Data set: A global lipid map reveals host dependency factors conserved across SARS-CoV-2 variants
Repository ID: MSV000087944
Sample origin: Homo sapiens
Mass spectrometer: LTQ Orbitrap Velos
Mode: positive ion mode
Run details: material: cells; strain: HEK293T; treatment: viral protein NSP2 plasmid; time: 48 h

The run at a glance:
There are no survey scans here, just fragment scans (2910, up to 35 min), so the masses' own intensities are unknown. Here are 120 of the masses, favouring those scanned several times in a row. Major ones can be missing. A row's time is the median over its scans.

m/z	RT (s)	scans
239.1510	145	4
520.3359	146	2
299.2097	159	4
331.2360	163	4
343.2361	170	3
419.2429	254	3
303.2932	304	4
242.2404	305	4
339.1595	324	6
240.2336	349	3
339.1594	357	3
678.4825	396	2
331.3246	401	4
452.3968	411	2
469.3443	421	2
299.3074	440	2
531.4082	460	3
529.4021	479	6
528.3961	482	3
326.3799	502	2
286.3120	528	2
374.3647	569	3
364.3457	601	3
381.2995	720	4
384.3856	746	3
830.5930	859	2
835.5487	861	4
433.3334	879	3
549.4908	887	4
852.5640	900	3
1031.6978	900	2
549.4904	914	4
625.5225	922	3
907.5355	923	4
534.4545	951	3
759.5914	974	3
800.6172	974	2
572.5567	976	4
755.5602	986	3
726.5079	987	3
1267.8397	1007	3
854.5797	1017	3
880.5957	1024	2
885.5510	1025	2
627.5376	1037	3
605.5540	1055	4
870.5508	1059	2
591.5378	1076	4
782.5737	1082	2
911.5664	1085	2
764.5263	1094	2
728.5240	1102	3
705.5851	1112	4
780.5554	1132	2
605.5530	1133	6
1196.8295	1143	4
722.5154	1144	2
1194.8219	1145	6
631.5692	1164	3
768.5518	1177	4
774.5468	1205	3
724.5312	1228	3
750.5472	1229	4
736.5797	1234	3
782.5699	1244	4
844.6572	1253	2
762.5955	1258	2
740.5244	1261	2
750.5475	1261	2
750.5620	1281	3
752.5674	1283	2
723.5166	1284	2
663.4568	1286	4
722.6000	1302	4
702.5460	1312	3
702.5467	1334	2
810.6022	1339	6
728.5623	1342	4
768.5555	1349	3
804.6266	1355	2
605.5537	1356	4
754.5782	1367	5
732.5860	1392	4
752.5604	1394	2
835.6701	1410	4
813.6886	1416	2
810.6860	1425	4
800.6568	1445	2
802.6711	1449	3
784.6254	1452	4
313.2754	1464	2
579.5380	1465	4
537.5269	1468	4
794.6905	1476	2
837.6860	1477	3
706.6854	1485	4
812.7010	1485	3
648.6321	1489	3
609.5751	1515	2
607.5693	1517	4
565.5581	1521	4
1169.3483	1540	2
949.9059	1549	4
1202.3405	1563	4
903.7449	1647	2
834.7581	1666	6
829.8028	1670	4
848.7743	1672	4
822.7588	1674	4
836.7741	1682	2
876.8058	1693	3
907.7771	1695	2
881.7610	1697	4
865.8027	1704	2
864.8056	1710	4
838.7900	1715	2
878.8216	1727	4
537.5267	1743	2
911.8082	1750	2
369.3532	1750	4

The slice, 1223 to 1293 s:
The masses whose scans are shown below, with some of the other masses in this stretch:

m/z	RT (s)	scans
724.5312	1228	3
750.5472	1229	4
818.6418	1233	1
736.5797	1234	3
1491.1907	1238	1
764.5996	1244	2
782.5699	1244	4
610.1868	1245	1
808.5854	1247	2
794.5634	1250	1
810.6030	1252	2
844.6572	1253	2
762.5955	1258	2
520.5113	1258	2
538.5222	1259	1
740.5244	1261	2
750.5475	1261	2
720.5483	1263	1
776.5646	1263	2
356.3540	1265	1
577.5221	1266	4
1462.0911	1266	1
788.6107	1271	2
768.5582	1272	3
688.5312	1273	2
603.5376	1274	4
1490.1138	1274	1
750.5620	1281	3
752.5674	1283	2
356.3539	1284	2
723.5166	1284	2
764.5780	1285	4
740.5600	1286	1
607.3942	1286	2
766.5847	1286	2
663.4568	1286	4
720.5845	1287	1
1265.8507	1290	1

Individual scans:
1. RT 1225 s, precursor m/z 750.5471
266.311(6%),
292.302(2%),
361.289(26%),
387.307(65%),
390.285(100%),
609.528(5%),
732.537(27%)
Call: Tentative composition C43H77NO7P+. Estimated probability 0.86. Likely class: Glycerophospholipids.
Fragment ions:
m/z 732.537 C43H75NO6P+ (loss of H2O)
m/z 609.528 C41H69O3+ (loss of C2H8NO4P)
m/z 387.307 C29H39+
m/z 361.289 C20H42O3P+

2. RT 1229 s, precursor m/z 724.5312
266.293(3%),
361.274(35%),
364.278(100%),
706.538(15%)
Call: Tentative composition C41H75NO7P+. Estimated probability 0.84. Likely class: Glycerophospholipids.
Fragment ions:
m/z 361.274 C23H37O3+

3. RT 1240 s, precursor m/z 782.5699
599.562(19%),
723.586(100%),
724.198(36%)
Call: Tentative composition C42H82NNaO8P+. Some main peaks are unassigned, so the spectrum may be mixed.

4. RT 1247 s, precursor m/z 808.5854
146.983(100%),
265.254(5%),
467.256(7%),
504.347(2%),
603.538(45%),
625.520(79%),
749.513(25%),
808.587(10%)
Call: Ion formula C44H84NNaO8P+; adduct and structure open. Estimated probability 0.95. Likely class: Glycerophospholipids.
Fragment ions:
m/z 808.587 precursor
m/z 749.513 C41H75NaO8P+ (loss of C3H9N)
m/z 603.538 C39H71O4+
m/z 467.256 C23H41NaO6P+
m/z 265.254 C18H33O+
m/z 146.983 C2H5NaO4P+

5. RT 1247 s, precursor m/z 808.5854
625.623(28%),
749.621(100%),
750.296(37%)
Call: Ion formula C44H84NNaO8P+; adduct and structure open. A better scan would help confirm this.

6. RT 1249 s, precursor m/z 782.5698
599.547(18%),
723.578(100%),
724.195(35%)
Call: Tentative composition C42H82NNaO8P+.

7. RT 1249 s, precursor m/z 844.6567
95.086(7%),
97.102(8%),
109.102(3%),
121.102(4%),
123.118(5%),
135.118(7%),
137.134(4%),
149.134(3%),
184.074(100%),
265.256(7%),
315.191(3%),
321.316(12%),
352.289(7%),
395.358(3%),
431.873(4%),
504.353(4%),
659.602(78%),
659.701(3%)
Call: Low-mass fragments fit 135.118 C10H15+, 123.118 C9H15+, 97.102 C7H13+, 95.086 C7H11+.

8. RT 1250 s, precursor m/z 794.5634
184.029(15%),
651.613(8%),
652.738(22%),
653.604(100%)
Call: Tentative composition C45H79NO8P+. What was isolated is the M+2 isotope of that ion.

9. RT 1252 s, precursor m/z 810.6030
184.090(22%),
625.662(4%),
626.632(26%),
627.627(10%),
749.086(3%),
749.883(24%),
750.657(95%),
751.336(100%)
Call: Tentative composition C46H85NO8P+. A better scan would help confirm this. Some main peaks are unassigned, so the spectrum may be mixed.

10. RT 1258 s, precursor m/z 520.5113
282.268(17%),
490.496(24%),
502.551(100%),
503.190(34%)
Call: Tentative composition C34H66NO2+. Some main peaks are unassigned, so the spectrum may be mixed.

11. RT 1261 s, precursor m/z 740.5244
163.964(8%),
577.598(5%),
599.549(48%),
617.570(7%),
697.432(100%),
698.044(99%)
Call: Ion formula C39H76NNaO8P+; adduct and structure open. A better scan would help confirm this. Some main peaks are unassigned, so the spectrum may be mixed.

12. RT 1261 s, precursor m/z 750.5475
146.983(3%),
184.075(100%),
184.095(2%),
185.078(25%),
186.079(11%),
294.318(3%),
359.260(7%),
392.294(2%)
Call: Tentative composition C43H77NO7P+. Estimated probability 0.82. Likely class: Glycerophospholipids.
Fragment ions:
m/z 359.260 C23H35O3+
m/z 184.075 C5H15NO4P+

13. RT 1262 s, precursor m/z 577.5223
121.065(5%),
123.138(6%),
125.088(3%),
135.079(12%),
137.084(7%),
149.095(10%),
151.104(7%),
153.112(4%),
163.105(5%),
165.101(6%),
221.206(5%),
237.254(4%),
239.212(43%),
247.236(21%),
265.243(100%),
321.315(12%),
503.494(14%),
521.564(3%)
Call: Tentative composition C37H69O4+. A better scan would help confirm this. Some main peaks are unassigned, so the spectrum may be mixed.

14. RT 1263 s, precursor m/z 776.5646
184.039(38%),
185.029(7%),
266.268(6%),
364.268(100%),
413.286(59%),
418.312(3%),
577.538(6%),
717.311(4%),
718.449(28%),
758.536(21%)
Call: Tentative composition C45H79NO7P+. A better scan would help confirm this.

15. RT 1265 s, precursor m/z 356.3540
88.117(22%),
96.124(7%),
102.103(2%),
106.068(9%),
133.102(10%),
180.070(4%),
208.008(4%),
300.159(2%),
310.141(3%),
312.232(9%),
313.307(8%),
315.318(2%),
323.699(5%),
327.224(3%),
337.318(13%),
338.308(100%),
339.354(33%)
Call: Tentative composition C22H46NO2+. Some main peaks are unassigned, so the spectrum may be mixed.

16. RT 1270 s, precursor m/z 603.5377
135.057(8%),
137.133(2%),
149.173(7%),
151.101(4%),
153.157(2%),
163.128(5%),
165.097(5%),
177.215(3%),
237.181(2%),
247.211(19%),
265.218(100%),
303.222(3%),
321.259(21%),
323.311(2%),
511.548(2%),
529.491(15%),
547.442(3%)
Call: Tentative composition C39H71O4+. A better scan would help confirm this. Estimated probability 0.83.
Fragment ions:
m/z 321.259 C24H33+
m/z 265.218 C17H29O2+

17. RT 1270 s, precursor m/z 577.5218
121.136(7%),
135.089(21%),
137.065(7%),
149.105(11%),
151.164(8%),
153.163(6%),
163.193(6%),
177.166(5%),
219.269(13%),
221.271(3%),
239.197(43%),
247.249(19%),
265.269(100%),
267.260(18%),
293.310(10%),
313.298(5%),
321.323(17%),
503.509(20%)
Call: Ion formula C37H69O4+; adduct and structure open. A better scan would help confirm this. Some main peaks are unassigned, so the spectrum may be mixed.

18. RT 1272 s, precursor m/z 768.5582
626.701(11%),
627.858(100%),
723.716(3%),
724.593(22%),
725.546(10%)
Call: Tentative composition C43H79NO8P+. Some main peaks are unassigned, so the spectrum may be mixed.

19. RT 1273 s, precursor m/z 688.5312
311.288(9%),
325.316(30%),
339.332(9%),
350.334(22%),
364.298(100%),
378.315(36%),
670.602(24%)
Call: Ion C38H75NO7P+, likely [M+H]+ of C38H74NO7P; structure open. Estimated probability 0.93. Likely class: Glycerophospholipids. A better scan would help confirm this.
Fragment ions:
m/z 378.315 C20H45NO3P+
m/z 364.298 C23H40O3+•

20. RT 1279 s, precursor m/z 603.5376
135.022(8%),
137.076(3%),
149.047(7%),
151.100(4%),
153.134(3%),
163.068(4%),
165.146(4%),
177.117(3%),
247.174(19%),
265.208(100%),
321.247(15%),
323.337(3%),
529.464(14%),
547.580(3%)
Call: Tentative composition C39H71O4+. Some main peaks are unassigned, so the spectrum may be mixed.

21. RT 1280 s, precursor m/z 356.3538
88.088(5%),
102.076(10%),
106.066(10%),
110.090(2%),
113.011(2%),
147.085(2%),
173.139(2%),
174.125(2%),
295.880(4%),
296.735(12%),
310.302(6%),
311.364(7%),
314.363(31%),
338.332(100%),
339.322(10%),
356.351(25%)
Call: Tentative composition C22H46NO2+. Some main peaks are unassigned, so the spectrum may be mixed.

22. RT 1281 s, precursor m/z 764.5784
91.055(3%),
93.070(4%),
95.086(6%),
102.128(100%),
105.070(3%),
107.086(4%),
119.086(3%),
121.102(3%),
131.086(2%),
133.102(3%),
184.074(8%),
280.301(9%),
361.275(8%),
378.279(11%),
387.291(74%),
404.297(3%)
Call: Low-mass fragments fit 102.128 C6H16N+, 95.086 C7H11+.

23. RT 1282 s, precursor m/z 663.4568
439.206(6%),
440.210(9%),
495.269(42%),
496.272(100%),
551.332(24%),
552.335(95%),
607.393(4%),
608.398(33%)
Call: [M+H]+ of C42H63O4P, probably Tris(2,4-di-tert-butylphenyl)phosphate, CC(C)(C)c1ccc(OP(=O)(Oc2ccc(C(C)(C)C)cc2C(C)(C)C)Oc2ccc(C(C)(C)C)cc2C(C)(C)C)c(C(C)(C)C)c1.

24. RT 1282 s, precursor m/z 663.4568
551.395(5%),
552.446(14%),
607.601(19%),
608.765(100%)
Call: Ion formula C42H64O4P+; adduct and structure open. A better scan would help confirm this. Some main peaks are unassigned, so the spectrum may be mixed.

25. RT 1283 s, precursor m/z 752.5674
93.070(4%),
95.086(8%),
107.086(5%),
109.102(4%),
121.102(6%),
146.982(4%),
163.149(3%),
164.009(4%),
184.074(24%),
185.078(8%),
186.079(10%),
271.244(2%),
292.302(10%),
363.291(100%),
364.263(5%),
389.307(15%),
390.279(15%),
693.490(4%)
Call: Low-mass fragments fit 121.102 C9H13+, 107.086 C8H11+, 95.086 C7H11+.

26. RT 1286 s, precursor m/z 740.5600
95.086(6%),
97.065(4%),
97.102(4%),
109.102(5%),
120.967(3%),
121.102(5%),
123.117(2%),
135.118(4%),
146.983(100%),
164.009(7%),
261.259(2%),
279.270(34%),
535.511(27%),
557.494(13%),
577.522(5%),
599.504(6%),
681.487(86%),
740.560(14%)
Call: Ion C40H80NNaO7P+, likely [M+Na]+ of C40H80NO7P; structure open. Estimated probability 0.88.
Fragment ions:
m/z 740.560 precursor
m/z 681.487 C37H71NaO7P+ (loss of C3H9N)
m/z 577.522 C37H69O4+
m/z 557.494 C35H66NaO3+ (loss of C5H14NO4P)
m/z 535.511 C35H67O3+
m/z 279.270 C19H35O+
m/z 164.009 C2H8NNaO4P+
m/z 146.983 C2H5NaO4P+
m/z 121.102 C9H13+
m/z 109.102 C8H13+
m/z 97.065 C6H9O+
m/z 95.086 C7H11+

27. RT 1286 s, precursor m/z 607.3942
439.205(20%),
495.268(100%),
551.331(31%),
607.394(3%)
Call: Ion C38H56O4P+, likely [M+H]+ of C38H55O4P; structure open. Estimated probability 0.88. Likely class: Organic phosphoric acids and derivatives.
Fragment ions:
m/z 607.394 precursor
m/z 551.331 C34H48O4P+ (loss of C4H8)
m/z 495.268 C30H40O4P+ (loss of C8H16)
m/z 439.205 C26H32O4P+ (loss of C12H24)
Structure candidates for C38H55O4P [M+H]+, most likely first:
0.16 CC(C)(C)c1ccc(OP(=O)(Oc2ccc(C(C)(C)C)cc2C(C)(C)C)Oc2ccc(C(C)(C)C)cc2C(C)(C)C)cc1 (in silico)
0.04 (2-tert-butylphenyl) bis(2,4-ditert-butylphenyl) phosphate, CC(C)(C)c1ccc(OP(=O)(Oc2ccccc2C(C)(C)C)Oc2ccc(C(C)(C)C)cc2C(C)(C)C)c(C(C)(C)C)c1
0.80 none of these

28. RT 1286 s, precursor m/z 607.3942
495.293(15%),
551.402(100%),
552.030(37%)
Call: Tentative composition C38H56O4P+. A better scan would help confirm this.

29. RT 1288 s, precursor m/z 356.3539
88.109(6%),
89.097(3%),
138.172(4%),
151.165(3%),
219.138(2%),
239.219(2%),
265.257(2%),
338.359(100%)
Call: Ion formula C22H46NO2+; adduct and structure open. Some main peaks are unassigned, so the spectrum may be mixed.

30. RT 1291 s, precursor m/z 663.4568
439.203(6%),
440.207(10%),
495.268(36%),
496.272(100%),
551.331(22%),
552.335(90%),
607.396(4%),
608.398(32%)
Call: [M+H]+ of C42H63O4P, probably Tris(2,4-di-tert-butylphenyl)phosphate, CC(C)(C)c1ccc(OP(=O)(Oc2ccc(C(C)(C)C)cc2C(C)(C)C)Oc2ccc(C(C)(C)C)cc2C(C)(C)C)c(C(C)(C)C)c1.

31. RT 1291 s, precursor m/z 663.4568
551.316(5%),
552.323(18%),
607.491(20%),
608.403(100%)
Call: Tentative composition C42H64O4P+. Estimated probability 0.62.
Fragment ions:
m/z 608.403 C38H57O4P+•
Structure candidates for C42H63O4P [M+H]+, most likely first:
0.14 Tris(2,4-di-tert-butylphenyl)phosphate, CC(C)(C)c1ccc(OP(=O)(Oc2ccc(C(C)(C)C)cc2C(C)(C)C)Oc2ccc(C(C)(C)C)cc2C(C)(C)C)c(C(C)(C)C)c1
0.86 none of these

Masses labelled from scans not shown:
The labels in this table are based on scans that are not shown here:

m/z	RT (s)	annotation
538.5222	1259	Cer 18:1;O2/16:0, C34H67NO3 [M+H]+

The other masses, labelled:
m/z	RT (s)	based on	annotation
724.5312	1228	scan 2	tentatively C41H75NO7P+
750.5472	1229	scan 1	tentatively C43H77NO7P+
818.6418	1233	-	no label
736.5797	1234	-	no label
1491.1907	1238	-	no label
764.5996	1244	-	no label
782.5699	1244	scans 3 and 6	tentatively C42H82NNaO8P+ (the spectrum may be mixed)
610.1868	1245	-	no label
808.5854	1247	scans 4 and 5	C44H84NNaO8P+
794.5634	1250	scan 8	perhaps an isotope peak of C45H79NO8P+
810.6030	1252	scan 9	tentatively C46H85NO8P+ (the spectrum may be mixed)
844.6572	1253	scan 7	no label
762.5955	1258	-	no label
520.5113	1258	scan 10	tentatively C34H66NO2+ (the spectrum may be mixed)
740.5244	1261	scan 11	probably C39H76NNaO8P+ (the spectrum may be mixed)
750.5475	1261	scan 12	tentatively C43H77NO7P+
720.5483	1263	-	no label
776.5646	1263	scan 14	tentatively C45H79NO7P+
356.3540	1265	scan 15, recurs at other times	tentatively C22H46NO2+ (the spectrum may be mixed) (perhaps background, or a peak's tail)
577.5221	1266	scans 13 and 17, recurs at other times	tentatively C37H69O4+ (the spectrum may be mixed) (perhaps background, or a peak's tail)
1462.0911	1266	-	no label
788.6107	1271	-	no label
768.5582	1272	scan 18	tentatively C43H79NO8P+ (the spectrum may be mixed)
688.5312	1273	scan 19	probably C38H74NO7P [M+H]+
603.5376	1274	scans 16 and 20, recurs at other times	tentatively C39H71O4+ (perhaps background, or a peak's tail)
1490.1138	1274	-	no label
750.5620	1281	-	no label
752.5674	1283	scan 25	no label
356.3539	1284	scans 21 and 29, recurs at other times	tentatively C22H46NO2+ (the spectrum may be mixed) (perhaps background, or a peak's tail)
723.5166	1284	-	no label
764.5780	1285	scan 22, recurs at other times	no label (perhaps background, or a peak's tail)
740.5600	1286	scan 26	probably C40H80NO7P [M+Na]+
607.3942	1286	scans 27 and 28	probably C38H55O4P [M+H]+
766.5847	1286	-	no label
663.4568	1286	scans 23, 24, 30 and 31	likely Tris(2,4-di-tert-butylphenyl)phosphate, C42H63O4P [M+H]+, usually a lab contaminant
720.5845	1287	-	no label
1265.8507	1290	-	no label